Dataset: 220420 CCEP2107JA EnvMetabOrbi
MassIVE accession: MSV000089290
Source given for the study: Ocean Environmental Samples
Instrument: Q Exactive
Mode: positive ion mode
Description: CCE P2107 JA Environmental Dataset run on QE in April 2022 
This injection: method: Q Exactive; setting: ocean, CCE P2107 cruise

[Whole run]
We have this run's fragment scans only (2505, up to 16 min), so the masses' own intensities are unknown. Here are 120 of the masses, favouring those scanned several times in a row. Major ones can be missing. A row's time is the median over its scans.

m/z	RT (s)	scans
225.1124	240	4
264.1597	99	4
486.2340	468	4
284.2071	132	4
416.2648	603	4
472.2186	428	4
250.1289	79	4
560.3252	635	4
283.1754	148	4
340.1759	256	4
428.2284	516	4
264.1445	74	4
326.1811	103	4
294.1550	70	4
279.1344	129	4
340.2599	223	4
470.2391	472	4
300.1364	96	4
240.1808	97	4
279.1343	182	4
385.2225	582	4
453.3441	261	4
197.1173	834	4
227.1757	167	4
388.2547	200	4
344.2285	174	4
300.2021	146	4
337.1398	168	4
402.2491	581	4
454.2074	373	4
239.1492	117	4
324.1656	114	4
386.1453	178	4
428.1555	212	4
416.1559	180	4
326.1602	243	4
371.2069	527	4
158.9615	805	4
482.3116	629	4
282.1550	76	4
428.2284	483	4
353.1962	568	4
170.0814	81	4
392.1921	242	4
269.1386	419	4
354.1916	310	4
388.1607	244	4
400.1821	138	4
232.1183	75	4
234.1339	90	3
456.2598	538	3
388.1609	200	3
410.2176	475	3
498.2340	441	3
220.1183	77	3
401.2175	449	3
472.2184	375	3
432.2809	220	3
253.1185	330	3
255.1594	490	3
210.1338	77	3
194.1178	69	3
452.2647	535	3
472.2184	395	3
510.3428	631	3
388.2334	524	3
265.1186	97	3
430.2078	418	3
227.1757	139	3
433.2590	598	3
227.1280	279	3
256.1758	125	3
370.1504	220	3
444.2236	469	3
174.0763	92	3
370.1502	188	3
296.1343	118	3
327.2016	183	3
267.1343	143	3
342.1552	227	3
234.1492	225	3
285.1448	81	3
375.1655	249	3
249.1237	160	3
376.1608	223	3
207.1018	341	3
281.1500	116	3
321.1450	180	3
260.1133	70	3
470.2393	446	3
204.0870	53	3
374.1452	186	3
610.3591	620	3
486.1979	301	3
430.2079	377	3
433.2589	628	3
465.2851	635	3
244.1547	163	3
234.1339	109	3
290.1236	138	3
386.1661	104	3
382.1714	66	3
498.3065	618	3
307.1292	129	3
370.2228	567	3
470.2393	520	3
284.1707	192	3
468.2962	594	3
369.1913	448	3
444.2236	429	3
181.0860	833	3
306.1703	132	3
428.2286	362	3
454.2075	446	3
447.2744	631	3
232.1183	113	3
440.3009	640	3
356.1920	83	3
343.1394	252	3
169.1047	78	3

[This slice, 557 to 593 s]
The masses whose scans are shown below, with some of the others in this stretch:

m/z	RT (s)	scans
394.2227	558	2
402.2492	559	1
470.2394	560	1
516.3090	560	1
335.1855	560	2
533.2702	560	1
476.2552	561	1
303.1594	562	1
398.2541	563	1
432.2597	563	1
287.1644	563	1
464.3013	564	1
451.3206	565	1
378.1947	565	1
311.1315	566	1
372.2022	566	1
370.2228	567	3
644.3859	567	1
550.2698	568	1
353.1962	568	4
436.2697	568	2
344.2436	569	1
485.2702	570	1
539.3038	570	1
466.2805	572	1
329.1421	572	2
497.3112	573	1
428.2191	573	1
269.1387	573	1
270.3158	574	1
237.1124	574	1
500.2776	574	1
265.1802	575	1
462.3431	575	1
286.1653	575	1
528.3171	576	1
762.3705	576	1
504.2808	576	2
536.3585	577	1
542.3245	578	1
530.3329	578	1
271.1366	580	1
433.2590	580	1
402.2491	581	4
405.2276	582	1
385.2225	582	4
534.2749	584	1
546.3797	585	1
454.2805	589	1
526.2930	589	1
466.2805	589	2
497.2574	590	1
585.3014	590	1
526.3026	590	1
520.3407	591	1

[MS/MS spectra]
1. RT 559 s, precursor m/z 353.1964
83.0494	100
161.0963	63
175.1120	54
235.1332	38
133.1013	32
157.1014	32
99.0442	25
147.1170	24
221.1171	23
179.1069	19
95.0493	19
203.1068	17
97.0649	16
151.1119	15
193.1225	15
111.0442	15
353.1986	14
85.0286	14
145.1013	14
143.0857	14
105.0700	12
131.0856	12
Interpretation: Ion C19H29O6+, likely [M+H]+ of C19H28O6; structure open.
Assigned peaks:
- 353.1986 C19H29O6+ (precursor)
- 235.1332 C14H19O3+
- 221.1171 C13H17O3+
- 203.1068 C13H15O2+
- 193.1225 C12H17O2+
- 179.1069 C11H15O2+
- 175.1120 C12H15O+
- 161.0963 C11H13O+
- 157.1014 C12H13+
- 151.1119 C10H15O+
- 147.1170 C11H15+
- 145.1013 C11H13+
- 143.0857 C11H11+
- 133.1013 C10H13+
- 131.0856 C10H11+
- 111.0442 C6H7O2+
- 105.0700 C8H9+
- 99.0442 C5H7O2+
- 97.0649 C6H9O+
- 95.0493 C6H7O+
- 85.0286 C4H5O2+
- 83.0494 C5H7O+

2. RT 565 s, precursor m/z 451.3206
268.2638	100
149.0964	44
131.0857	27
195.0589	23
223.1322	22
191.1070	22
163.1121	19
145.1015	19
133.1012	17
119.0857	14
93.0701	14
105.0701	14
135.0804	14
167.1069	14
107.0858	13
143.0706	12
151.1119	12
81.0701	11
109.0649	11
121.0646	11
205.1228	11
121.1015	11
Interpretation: Ion formula probably C22H47N2O5S+. Another ion of the same compound would help confirm this.
Assigned peaks:
- 268.2638 C17H34NO+
- 205.1228 C13H17O2+
- 195.0589 C9H11N2OS+
- 191.1070 C12H15O2+
- 167.1069 C10H15O2+
- 163.1121 C11H15O+
- 151.1119 C10H15O+
- 149.0964 C10H13O+
- 145.1015 C11H13+
- 143.0706 C7H11O3+
- 135.0804 C9H11O+
- 133.1012 C10H13+
- 131.0857 C10H11+
- 121.1015 C9H13+
- 121.0646 C8H9O+
- 119.0857 C9H11+
- 109.0649 C7H9O+
- 107.0858 C8H11+
- 105.0701 C8H9+
- 93.0701 C7H9+
- 81.0701 C6H9+

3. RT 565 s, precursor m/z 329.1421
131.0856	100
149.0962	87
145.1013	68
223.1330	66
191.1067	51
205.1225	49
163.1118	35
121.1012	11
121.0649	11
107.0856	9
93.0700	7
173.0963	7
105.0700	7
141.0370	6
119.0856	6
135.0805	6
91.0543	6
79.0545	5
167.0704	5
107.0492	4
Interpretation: C16H25O5S+ fits the precursor's mass; [M+H]+ of C16H24O5S. Structure not assigned.
Assigned peaks:
- 223.1330 C13H19O3+
- 205.1225 C13H17O2+
- 191.1067 C12H15O2+
- 173.0963 C12H13O+
- 167.0704 C9H11O3+
- 163.1118 C11H15O+
- 149.0962 C10H13O+
- 145.1013 C11H13+
- 141.0370 C7H9OS+
- 135.0805 C9H11O+
- 131.0856 C10H11+
- 121.1012 C9H13+
- 121.0649 C8H9O+
- 119.0856 C9H11+
- 107.0856 C8H11+
- 107.0492 C7H7O+
- 105.0700 C8H9+
- 93.0700 C7H9+
- 91.0543 C7H7+
- 79.0545 C6H7+

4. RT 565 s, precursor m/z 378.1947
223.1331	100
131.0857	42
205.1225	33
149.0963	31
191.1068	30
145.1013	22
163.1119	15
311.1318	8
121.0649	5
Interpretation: Ion C17H32NO6S+, likely [M+NH4]+ of C17H28O6S; structure open.
Assigned peaks:
- 311.1318 C16H23O4S+
- 223.1331 C13H19O3+
- 205.1225 C13H17O2+
- 191.1068 C12H15O2+
- 163.1119 C11H15O+
- 149.0963 C10H13O+
- 145.1013 C11H13+
- 131.0857 C10H11+
- 121.0649 C8H9O+

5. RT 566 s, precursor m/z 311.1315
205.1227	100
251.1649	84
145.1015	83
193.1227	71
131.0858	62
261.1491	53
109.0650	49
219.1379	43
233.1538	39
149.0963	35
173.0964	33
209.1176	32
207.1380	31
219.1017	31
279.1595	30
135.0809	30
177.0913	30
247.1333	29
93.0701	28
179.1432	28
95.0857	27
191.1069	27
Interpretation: Ion formula probably C16H23O4S+.
Assigned peaks:
- 279.1595 C16H23O4+
- 261.1491 C16H21O3+
- 251.1649 C15H23O3+
- 247.1333 C15H19O3+
- 233.1538 C15H21O2+
- 219.1379 C14H19O2+
- 219.1017 C13H15O3+
- 209.1176 C12H17O3+
- 207.1380 C13H19O2+
- 205.1227 C13H17O2+
- 193.1227 C12H17O2+
- 191.1069 C12H15O2+
- 179.1432 C12H19O+
- 177.0913 C11H13O2+
- 173.0964 C12H13O+
- 149.0963 C10H13O+
- 145.1015 C11H13+
- 135.0809 C9H11O+
- 131.0858 C10H11+
- 109.0650 C7H9O+
- 95.0857 C7H11+
- 93.0701 C7H9+

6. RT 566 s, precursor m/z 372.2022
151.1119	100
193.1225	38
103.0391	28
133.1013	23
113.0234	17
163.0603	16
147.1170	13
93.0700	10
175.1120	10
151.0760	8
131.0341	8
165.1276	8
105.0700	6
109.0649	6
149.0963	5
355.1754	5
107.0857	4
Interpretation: Ion formula probably C18H30NO7+.
Assigned peaks:
- 355.1754 C18H27O7+
- 193.1225 C12H17O2+
- 175.1120 C12H15O+
- 165.1276 C11H17O+
- 163.0603 C6H11O5+
- 151.1119 C10H15O+
- 151.0760 C9H11O2+
- 149.0963 C10H13O+
- 147.1170 C11H15+
- 133.1013 C10H13+
- 131.0341 C5H7O4+
- 113.0234 C5H5O3+
- 109.0649 C7H9O+
- 107.0857 C8H11+
- 105.0700 C8H9+
- 103.0391 C4H7O3+
- 93.0700 C7H9+

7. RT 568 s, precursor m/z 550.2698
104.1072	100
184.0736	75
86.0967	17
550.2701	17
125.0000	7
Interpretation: Fragments with one fitting formula: 104.1072 C5H14NO+, 86.0967 C5H12N+. Commonly read as 104.1072 (choline), though other structures fit.

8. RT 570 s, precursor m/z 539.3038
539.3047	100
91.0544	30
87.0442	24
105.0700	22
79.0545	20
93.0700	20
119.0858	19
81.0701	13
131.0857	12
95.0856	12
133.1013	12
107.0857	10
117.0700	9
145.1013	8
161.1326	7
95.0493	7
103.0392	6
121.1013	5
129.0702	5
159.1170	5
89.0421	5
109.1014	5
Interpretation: Formula candidates: C29H47O7S+, score 0.70. The first would be C29H46O7S as [M+H]+. Under C29H47O7S+: peaks explained: 161.1326 C12H17+, 159.1170 C12H15+, 145.1013 C11H13+, 133.1013 C10H13+, 131.0857 C10H11+, 129.0702 C10H9+, 121.1013 C9H13+, 119.0858 C9H11+, 117.0700 C9H9+, 109.1014 C8H13+, 107.0857 C8H11+, 105.0700 C8H9+, 103.0392 C4H7O3+, 95.0856 C7H11+, 95.0493 C6H7O+, 93.0700 C7H9+, 91.0544 C7H7+, 89.0421 C4H9S+, 87.0442 C4H7O2+, 81.0701 C6H9+, 79.0545 C6H7+.

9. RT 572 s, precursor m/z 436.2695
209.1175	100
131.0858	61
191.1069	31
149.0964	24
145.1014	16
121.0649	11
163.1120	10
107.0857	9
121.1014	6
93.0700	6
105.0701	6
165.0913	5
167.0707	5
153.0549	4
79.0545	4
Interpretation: Ion C24H38NO6+, likely [M+NH4]+ of C24H34O6; structure open.
Assigned peaks:
- 209.1175 C12H17O3+
- 191.1069 C12H15O2+
- 167.0707 C9H11O3+
- 165.0913 C10H13O2+
- 163.1120 C11H15O+
- 153.0549 C8H9O3+
- 149.0964 C10H13O+
- 145.1014 C11H13+
- 131.0858 C10H11+
- 121.1014 C9H13+
- 121.0649 C8H9O+
- 107.0857 C8H11+
- 105.0701 C8H9+
- 93.0700 C7H9+
- 79.0545 C6H7+

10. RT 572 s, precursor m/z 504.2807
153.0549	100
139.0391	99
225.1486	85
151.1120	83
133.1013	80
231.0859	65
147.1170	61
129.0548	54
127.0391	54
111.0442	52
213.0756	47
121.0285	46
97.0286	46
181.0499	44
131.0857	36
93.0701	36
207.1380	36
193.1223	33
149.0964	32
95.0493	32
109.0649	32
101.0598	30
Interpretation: Ion formula probably C24H42NO10+.
Possible structures for C24H41NO10 [M+H]+ (probability):
- Mycalamide A, C=C1CC(OC)(C(O)C(=O)NC2OCOC3C2OC(CC(O)CO)C(C)(C)C3OC)OC(C)C1C 0.10
- none of these 0.90
Assigned peaks:
- 231.0859 C10H15O6+
- 225.1486 C13H21O3+
- 213.0756 C10H13O5+
- 207.1380 C13H19O2+
- 193.1223 C12H17O2+
- 181.0499 C9H9O4+
- 153.0549 C8H9O3+
- 151.1120 C10H15O+
- 149.0964 C10H13O+
- 147.1170 C11H15+
- 139.0391 C7H7O3+
- 133.1013 C10H13+
- 131.0857 C10H11+
- 129.0548 C6H9O3+
- 127.0391 C6H7O3+
- 121.0285 C7H5O2+
- 111.0442 C6H7O2+
- 109.0649 C7H9O+
- 101.0598 C5H9O2+
- 97.0286 C5H5O2+
- 95.0493 C6H7O+
- 93.0701 C7H9+

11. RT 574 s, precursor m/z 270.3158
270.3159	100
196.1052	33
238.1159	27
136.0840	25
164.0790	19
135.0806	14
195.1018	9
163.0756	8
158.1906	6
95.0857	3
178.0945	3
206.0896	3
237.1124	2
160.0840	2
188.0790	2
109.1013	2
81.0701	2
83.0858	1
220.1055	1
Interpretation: Ion formula probably C18H40N+. A better scan would help confirm this. Some main peaks are unassigned, so the spectrum may be mixed.

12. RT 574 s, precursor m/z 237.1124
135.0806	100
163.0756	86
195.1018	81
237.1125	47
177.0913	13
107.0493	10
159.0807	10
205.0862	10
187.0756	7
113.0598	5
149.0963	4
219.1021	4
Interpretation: Level 3: related to the [M+H]+ ion of 1-acetyl-2,4-dimethoxybenzene, COc1ccc(C(C)=O)c(OC)c1, with +C3H4O (+56.0262 Da). That gives C13H16O4 ([M+H]+). The link is tentative.
Assigned peaks:
- 237.1125 C13H17O4+ (precursor)
- 219.1021 C13H15O3+
- 195.1018 C11H15O3+
- 187.0756 C12H11O2+
- 177.0913 C11H13O2+
- 163.0756 C10H11O2+
- 159.0807 C11H11O+
- 135.0806 C9H11O+
- 107.0493 C7H7O+

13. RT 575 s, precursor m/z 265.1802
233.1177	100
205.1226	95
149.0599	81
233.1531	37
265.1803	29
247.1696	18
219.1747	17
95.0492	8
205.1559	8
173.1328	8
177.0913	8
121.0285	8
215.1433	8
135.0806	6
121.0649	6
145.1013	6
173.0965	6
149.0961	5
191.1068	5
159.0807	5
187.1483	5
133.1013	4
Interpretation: Ion C16H25O3+, likely [M+H]+ of C16H24O3; structure open.
Assigned peaks:
- 265.1803 C16H25O3+ (precursor)
- 247.1696 C16H23O2+
- 233.1531 C15H21O2+
- 219.1747 C15H23O+
- 215.1433 C15H19O+
- 205.1226 C13H17O2+
- 191.1068 C12H15O2+
- 187.1483 C14H19+
- 177.0913 C11H13O2+
- 173.1328 C13H17+
- 149.0961 C10H13O+
- 149.0599 C9H9O2+
- 145.1013 C11H13+
- 135.0806 C9H11O+
- 133.1013 C10H13+
- 121.0649 C8H9O+
- 121.0285 C7H5O2+
- 95.0492 C6H7O+

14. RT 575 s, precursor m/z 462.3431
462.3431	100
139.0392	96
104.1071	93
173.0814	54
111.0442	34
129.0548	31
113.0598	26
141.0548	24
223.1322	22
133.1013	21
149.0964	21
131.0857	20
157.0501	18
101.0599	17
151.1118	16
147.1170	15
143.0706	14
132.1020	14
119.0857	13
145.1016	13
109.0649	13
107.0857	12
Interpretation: Tentatively LDGCC 14:0, CCCCCCCCCCCCCC(=O)OCC(O)COC(OCC[N+](C)(C)C)C(=O)[O-] or a related isomer (C24H47NO7, [M+H]+). A better scan would help confirm this.
Possible structures for C24H47NO7 [M+H]+ (probability):
- LDGCC 14:0, CCCCCCCCCCCCCC(=O)OCC(O)COC(OCC[N+](C)(C)C)C(=O)[O-] 0.32
- none of these 0.68
Assigned peaks:
- 462.3431 C24H48NO7+ (precursor)
- 223.1322 C13H19O3+
- 173.0814 C8H13O4+
- 157.0501 C7H9O4+
- 151.1118 C10H15O+
- 149.0964 C10H13O+
- 147.1170 C11H15+
- 145.1016 C11H13+
- 143.0706 C7H11O3+
- 141.0548 C7H9O3+
- 139.0392 C7H7O3+
- 133.1013 C10H13+
- 132.1020 C6H14NO2+
- 131.0857 C10H11+
- 129.0548 C6H9O3+
- 119.0857 C9H11+
- 113.0598 C6H9O2+
- 111.0442 C6H7O2+
- 109.0649 C7H9O+
- 107.0857 C8H11+
- 104.1071 C5H14NO+
- 101.0599 C5H9O2+

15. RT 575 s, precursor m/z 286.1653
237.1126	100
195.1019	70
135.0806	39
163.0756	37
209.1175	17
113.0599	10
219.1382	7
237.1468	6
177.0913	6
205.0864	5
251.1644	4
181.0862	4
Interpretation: Ion C14H24NO5+, likely [M+NH4]+ of C14H20O5; structure open.
Assigned peaks:
- 237.1126 C13H17O4+
- 209.1175 C12H17O3+
- 205.0864 C12H13O3+
- 195.1019 C11H15O3+
- 181.0862 C10H13O3+
- 177.0913 C11H13O2+
- 135.0806 C9H11O+
- 113.0599 C6H9O2+

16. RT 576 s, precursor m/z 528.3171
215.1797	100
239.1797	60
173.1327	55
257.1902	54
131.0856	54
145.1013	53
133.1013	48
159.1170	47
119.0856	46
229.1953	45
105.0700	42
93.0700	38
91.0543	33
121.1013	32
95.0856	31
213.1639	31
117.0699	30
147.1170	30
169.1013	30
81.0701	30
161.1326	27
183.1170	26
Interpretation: Ion formula probably C27H46NO9+.
Assigned peaks:
- 257.1902 C18H25O+
- 239.1797 C18H23+
- 229.1953 C17H25+
- 215.1797 C16H23+
- 213.1639 C16H21+
- 183.1170 C14H15+
- 173.1327 C13H17+
- 169.1013 C13H13+
- 161.1326 C12H17+
- 159.1170 C12H15+
- 147.1170 C11H15+
- 145.1013 C11H13+
- 133.1013 C10H13+
- 131.0856 C10H11+
- 121.1013 C9H13+
- 119.0856 C9H11+
- 117.0699 C9H9+
- 105.0700 C8H9+
- 95.0856 C7H11+
- 93.0700 C7H9+
- 91.0543 C7H7+
- 81.0701 C6H9+

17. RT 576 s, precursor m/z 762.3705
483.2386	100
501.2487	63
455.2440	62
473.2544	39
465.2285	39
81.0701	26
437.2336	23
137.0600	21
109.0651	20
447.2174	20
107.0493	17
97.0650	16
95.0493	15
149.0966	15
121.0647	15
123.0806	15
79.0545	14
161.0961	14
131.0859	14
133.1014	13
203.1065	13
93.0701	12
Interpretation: Fragments with one fitting formula: 161.0961 C11H13O+, 149.0966 C10H13O+, 137.0600 C8H9O2+, 133.1014 C10H13+, 131.0859 C10H11+, 123.0806 C8H11O+, 121.0647 C8H9O+, 109.0651 C7H9O+, 107.0493 C7H7O+, 97.0650 C6H9O+, 95.0493 C6H7O+, 93.0701 C7H9+, 81.0701 C6H9+, 79.0545 C6H7+.

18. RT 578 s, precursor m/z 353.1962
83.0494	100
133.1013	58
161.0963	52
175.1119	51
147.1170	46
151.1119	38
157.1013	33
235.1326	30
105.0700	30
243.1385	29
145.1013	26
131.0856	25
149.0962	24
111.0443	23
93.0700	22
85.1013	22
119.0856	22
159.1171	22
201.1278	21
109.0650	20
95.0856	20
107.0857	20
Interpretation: Ion C19H29O6+, likely [M+H]+ of C19H28O6; structure open.
Assigned peaks:
- 243.1385 C16H19O2+
- 235.1326 C14H19O3+
- 201.1278 C14H17O+
- 175.1119 C12H15O+
- 161.0963 C11H13O+
- 159.1171 C12H15+
- 157.1013 C12H13+
- 151.1119 C10H15O+
- 149.0962 C10H13O+
- 147.1170 C11H15+
- 145.1013 C11H13+
- 133.1013 C10H13+
- 131.0856 C10H11+
- 119.0856 C9H11+
- 111.0443 C6H7O2+
- 109.0650 C7H9O+
- 107.0857 C8H11+
- 105.0700 C8H9+
- 95.0856 C7H11+
- 93.0700 C7H9+
- 85.1013 C6H13+
- 83.0494 C5H7O+

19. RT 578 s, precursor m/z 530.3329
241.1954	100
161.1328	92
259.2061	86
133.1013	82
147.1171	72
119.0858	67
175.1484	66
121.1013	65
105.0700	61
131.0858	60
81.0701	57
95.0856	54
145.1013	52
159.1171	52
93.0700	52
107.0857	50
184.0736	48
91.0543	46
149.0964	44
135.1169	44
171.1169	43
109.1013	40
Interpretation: Precursor ion composition C27H48NO9+; no structure assigned.
Assigned peaks:
- 259.2061 C18H27O+
- 241.1954 C18H25+
- 175.1484 C13H19+
- 171.1169 C13H15+
- 161.1328 C12H17+
- 159.1171 C12H15+
- 149.0964 C10H13O+
- 147.1171 C11H15+
- 145.1013 C11H13+
- 135.1169 C10H15+
- 133.1013 C10H13+
- 131.0858 C10H11+
- 121.1013 C9H13+
- 119.0858 C9H11+
- 109.1013 C8H13+
- 107.0857 C8H11+
- 105.0700 C8H9+
- 95.0856 C7H11+
- 93.0700 C7H9+
- 91.0543 C7H7+
- 81.0701 C6H9+

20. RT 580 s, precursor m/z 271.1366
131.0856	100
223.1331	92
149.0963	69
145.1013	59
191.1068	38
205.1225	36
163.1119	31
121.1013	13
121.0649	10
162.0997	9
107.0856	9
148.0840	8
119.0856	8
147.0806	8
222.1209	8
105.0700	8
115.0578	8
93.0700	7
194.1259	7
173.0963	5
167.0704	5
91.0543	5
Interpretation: Ion formula probably C14H23O3S+.
Assigned peaks:
- 223.1331 C13H19O3+
- 205.1225 C13H17O2+
- 191.1068 C12H15O2+
- 173.0963 C12H13O+
- 167.0704 C9H11O3+
- 163.1119 C11H15O+
- 149.0963 C10H13O+
- 147.0806 C10H11O+
- 145.1013 C11H13+
- 131.0856 C10H11+
- 121.1013 C9H13+
- 121.0649 C8H9O+
- 119.0856 C9H11+
- 115.0578 C6H11S+
- 107.0856 C8H11+
- 105.0700 C8H9+
- 93.0700 C7H9+
- 91.0543 C7H7+

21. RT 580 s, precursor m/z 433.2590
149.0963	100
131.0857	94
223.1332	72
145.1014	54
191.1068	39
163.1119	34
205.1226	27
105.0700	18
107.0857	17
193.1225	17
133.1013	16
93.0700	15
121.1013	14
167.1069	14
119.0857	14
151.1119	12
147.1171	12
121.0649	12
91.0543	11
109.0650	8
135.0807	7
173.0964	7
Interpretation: Ion C25H37O6+, likely [M+H]+ of C25H36O6; structure open.
Assigned peaks:
- 223.1332 C13H19O3+
- 205.1226 C13H17O2+
- 193.1225 C12H17O2+
- 191.1068 C12H15O2+
- 173.0964 C12H13O+
- 167.1069 C10H15O2+
- 163.1119 C11H15O+
- 151.1119 C10H15O+
- 149.0963 C10H13O+
- 147.1171 C11H15+
- 145.1014 C11H13+
- 135.0807 C9H11O+
- 133.1013 C10H13+
- 131.0857 C10H11+
- 121.1013 C9H13+
- 121.0649 C8H9O+
- 119.0857 C9H11+
- 109.0650 C7H9O+
- 107.0857 C8H11+
- 105.0700 C8H9+
- 93.0700 C7H9+
- 91.0543 C7H7+

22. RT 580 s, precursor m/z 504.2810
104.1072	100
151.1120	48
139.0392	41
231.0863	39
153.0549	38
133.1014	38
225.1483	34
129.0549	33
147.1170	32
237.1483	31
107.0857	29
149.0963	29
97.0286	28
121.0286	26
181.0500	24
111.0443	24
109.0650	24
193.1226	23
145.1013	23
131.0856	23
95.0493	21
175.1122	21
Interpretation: Ion formula probably C24H42NO10+.
Possible structures for C24H41NO10 [M+H]+ (probability):
- Mycalamide A, C=C1CC(OC)(C(O)C(=O)NC2OCOC3C2OC(CC(O)CO)C(C)(C)C3OC)OC(C)C1C 0.10
- none of these 0.90
Assigned peaks:
- 237.1483 C14H21O3+
- 231.0863 C10H15O6+
- 225.1483 C13H21O3+
- 193.1226 C12H17O2+
- 181.0500 C9H9O4+
- 175.1122 C12H15O+
- 153.0549 C8H9O3+
- 151.1120 C10H15O+
- 149.0963 C10H13O+
- 147.1170 C11H15+
- 145.1013 C11H13+
- 139.0392 C7H7O3+
- 133.1014 C10H13+
- 131.0856 C10H11+
- 129.0549 C6H9O3+
- 121.0286 C7H5O2+
- 111.0443 C6H7O2+
- 109.0650 C7H9O+
- 107.0857 C8H11+
- 104.1072 C5H14NO+
- 97.0286 C5H5O2+
- 95.0493 C6H7O+

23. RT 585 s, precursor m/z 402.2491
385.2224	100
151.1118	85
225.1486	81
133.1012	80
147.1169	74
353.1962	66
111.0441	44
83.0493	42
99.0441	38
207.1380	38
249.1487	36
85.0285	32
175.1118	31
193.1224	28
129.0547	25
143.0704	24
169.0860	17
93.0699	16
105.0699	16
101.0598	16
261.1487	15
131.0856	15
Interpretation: Ion C20H36NO7+, likely [M+NH4]+ of C20H32O7; structure open.
Assigned peaks:
- 385.2224 C20H33O7+
- 353.1962 C19H29O6+
- 225.1486 C13H21O3+
- 207.1380 C13H19O2+
- 193.1224 C12H17O2+
- 175.1118 C12H15O+
- 169.0860 C9H13O3+
- 151.1118 C10H15O+
- 147.1169 C11H15+
- 143.0704 C7H11O3+
- 133.1012 C10H13+
- 131.0856 C10H11+
- 129.0547 C6H9O3+
- 111.0441 C6H7O2+
- 105.0699 C8H9+
- 101.0598 C5H9O2+
- 99.0441 C5H7O2+
- 93.0699 C7H9+
- 85.0285 C4H5O2+
- 83.0493 C5H7O+

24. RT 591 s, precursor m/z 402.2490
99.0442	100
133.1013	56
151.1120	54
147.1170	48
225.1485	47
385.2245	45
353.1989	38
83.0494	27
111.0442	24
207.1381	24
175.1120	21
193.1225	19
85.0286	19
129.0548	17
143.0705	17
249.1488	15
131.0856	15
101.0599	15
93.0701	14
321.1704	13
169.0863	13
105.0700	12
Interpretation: Ion C20H36NO7+, likely [M+NH4]+ of C20H32O7; structure open.
Assigned peaks:
- 321.1704 C18H25O5+
- 225.1485 C13H21O3+
- 207.1381 C13H19O2+
- 193.1225 C12H17O2+
- 175.1120 C12H15O+
- 169.0863 C9H13O3+
- 151.1120 C10H15O+
- 147.1170 C11H15+
- 143.0705 C7H11O3+
- 133.1013 C10H13+
- 131.0856 C10H11+
- 129.0548 C6H9O3+
- 111.0442 C6H7O2+
- 105.0700 C8H9+
- 101.0599 C5H9O2+
- 99.0442 C5H7O2+
- 93.0701 C7H9+
- 85.0286 C4H5O2+
- 83.0494 C5H7O+

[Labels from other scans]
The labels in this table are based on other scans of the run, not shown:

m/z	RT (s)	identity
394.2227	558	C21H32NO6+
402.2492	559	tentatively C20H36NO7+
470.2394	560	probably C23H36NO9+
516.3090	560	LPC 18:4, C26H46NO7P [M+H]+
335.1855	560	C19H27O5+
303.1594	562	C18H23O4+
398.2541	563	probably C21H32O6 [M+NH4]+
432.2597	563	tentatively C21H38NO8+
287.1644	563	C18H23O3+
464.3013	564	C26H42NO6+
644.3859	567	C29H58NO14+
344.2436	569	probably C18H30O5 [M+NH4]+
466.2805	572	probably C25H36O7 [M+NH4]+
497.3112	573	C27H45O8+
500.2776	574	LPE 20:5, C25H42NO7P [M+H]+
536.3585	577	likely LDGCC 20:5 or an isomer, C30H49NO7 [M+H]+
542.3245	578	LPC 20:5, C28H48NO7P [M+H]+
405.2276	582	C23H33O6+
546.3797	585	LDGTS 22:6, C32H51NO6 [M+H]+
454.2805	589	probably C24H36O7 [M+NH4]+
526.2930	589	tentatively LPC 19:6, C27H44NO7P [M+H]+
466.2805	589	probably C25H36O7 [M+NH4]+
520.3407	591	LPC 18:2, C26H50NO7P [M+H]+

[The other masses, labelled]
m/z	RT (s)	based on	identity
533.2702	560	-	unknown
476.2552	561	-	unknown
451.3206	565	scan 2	tentatively C22H47N2O5S+
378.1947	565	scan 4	probably C17H28O6S [M+NH4]+
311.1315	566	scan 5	tentatively C16H23O4S+
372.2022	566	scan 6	tentatively C18H30NO7+
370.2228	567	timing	probably [M+NH4]+ of the molecule that gives 353.1962 (C19H28O6)
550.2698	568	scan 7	unknown
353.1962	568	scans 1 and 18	probably C19H28O6 [M+H]+
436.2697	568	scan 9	probably C24H34O6 [M+NH4]+
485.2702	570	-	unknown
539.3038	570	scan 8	unknown
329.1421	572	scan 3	probably C16H24O5S [M+H]+
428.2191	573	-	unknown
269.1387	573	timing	probably [M+H]+ of the molecule that gives 286.1653 (C14H20O5)
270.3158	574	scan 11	tentatively C18H40N+ (the spectrum may be mixed)
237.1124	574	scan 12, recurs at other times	probably C13H16O4 [M+H]+ (perhaps background, or a peak's tail)
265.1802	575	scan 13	probably C16H24O3 [M+H]+
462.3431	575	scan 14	tentatively LDGCC 14:0 or an isomer, C24H47NO7 [M+H]+
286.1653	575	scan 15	probably C14H20O5 [M+NH4]+
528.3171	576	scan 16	tentatively C27H46NO9+
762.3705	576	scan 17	unknown
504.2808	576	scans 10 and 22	tentatively C24H42NO10+
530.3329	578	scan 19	C27H48NO9+
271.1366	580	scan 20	tentatively C14H23O3S+
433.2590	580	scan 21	probably C25H36O6 [M+H]+
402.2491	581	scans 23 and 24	probably C20H32O7 [M+NH4]+
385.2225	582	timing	probably [M+H]+ of the molecule that gives 402.2491 (C20H32O7)
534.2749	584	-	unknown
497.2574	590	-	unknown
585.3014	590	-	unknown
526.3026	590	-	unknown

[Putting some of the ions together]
- At 568 s, 2 masses probably come from one molecule, C19H28O6: 353.1962 [M+H]+ and 370.2228 [M+NH4]+.
- At 575 s, 2 masses probably come from one molecule, C14H20O5: 286.1653 [M+NH4]+ and 269.1387 [M+H]+.
- At 581 s, 2 masses probably come from one molecule, C20H32O7: 402.2491 [M+NH4]+ and 385.2225 [M+H]+.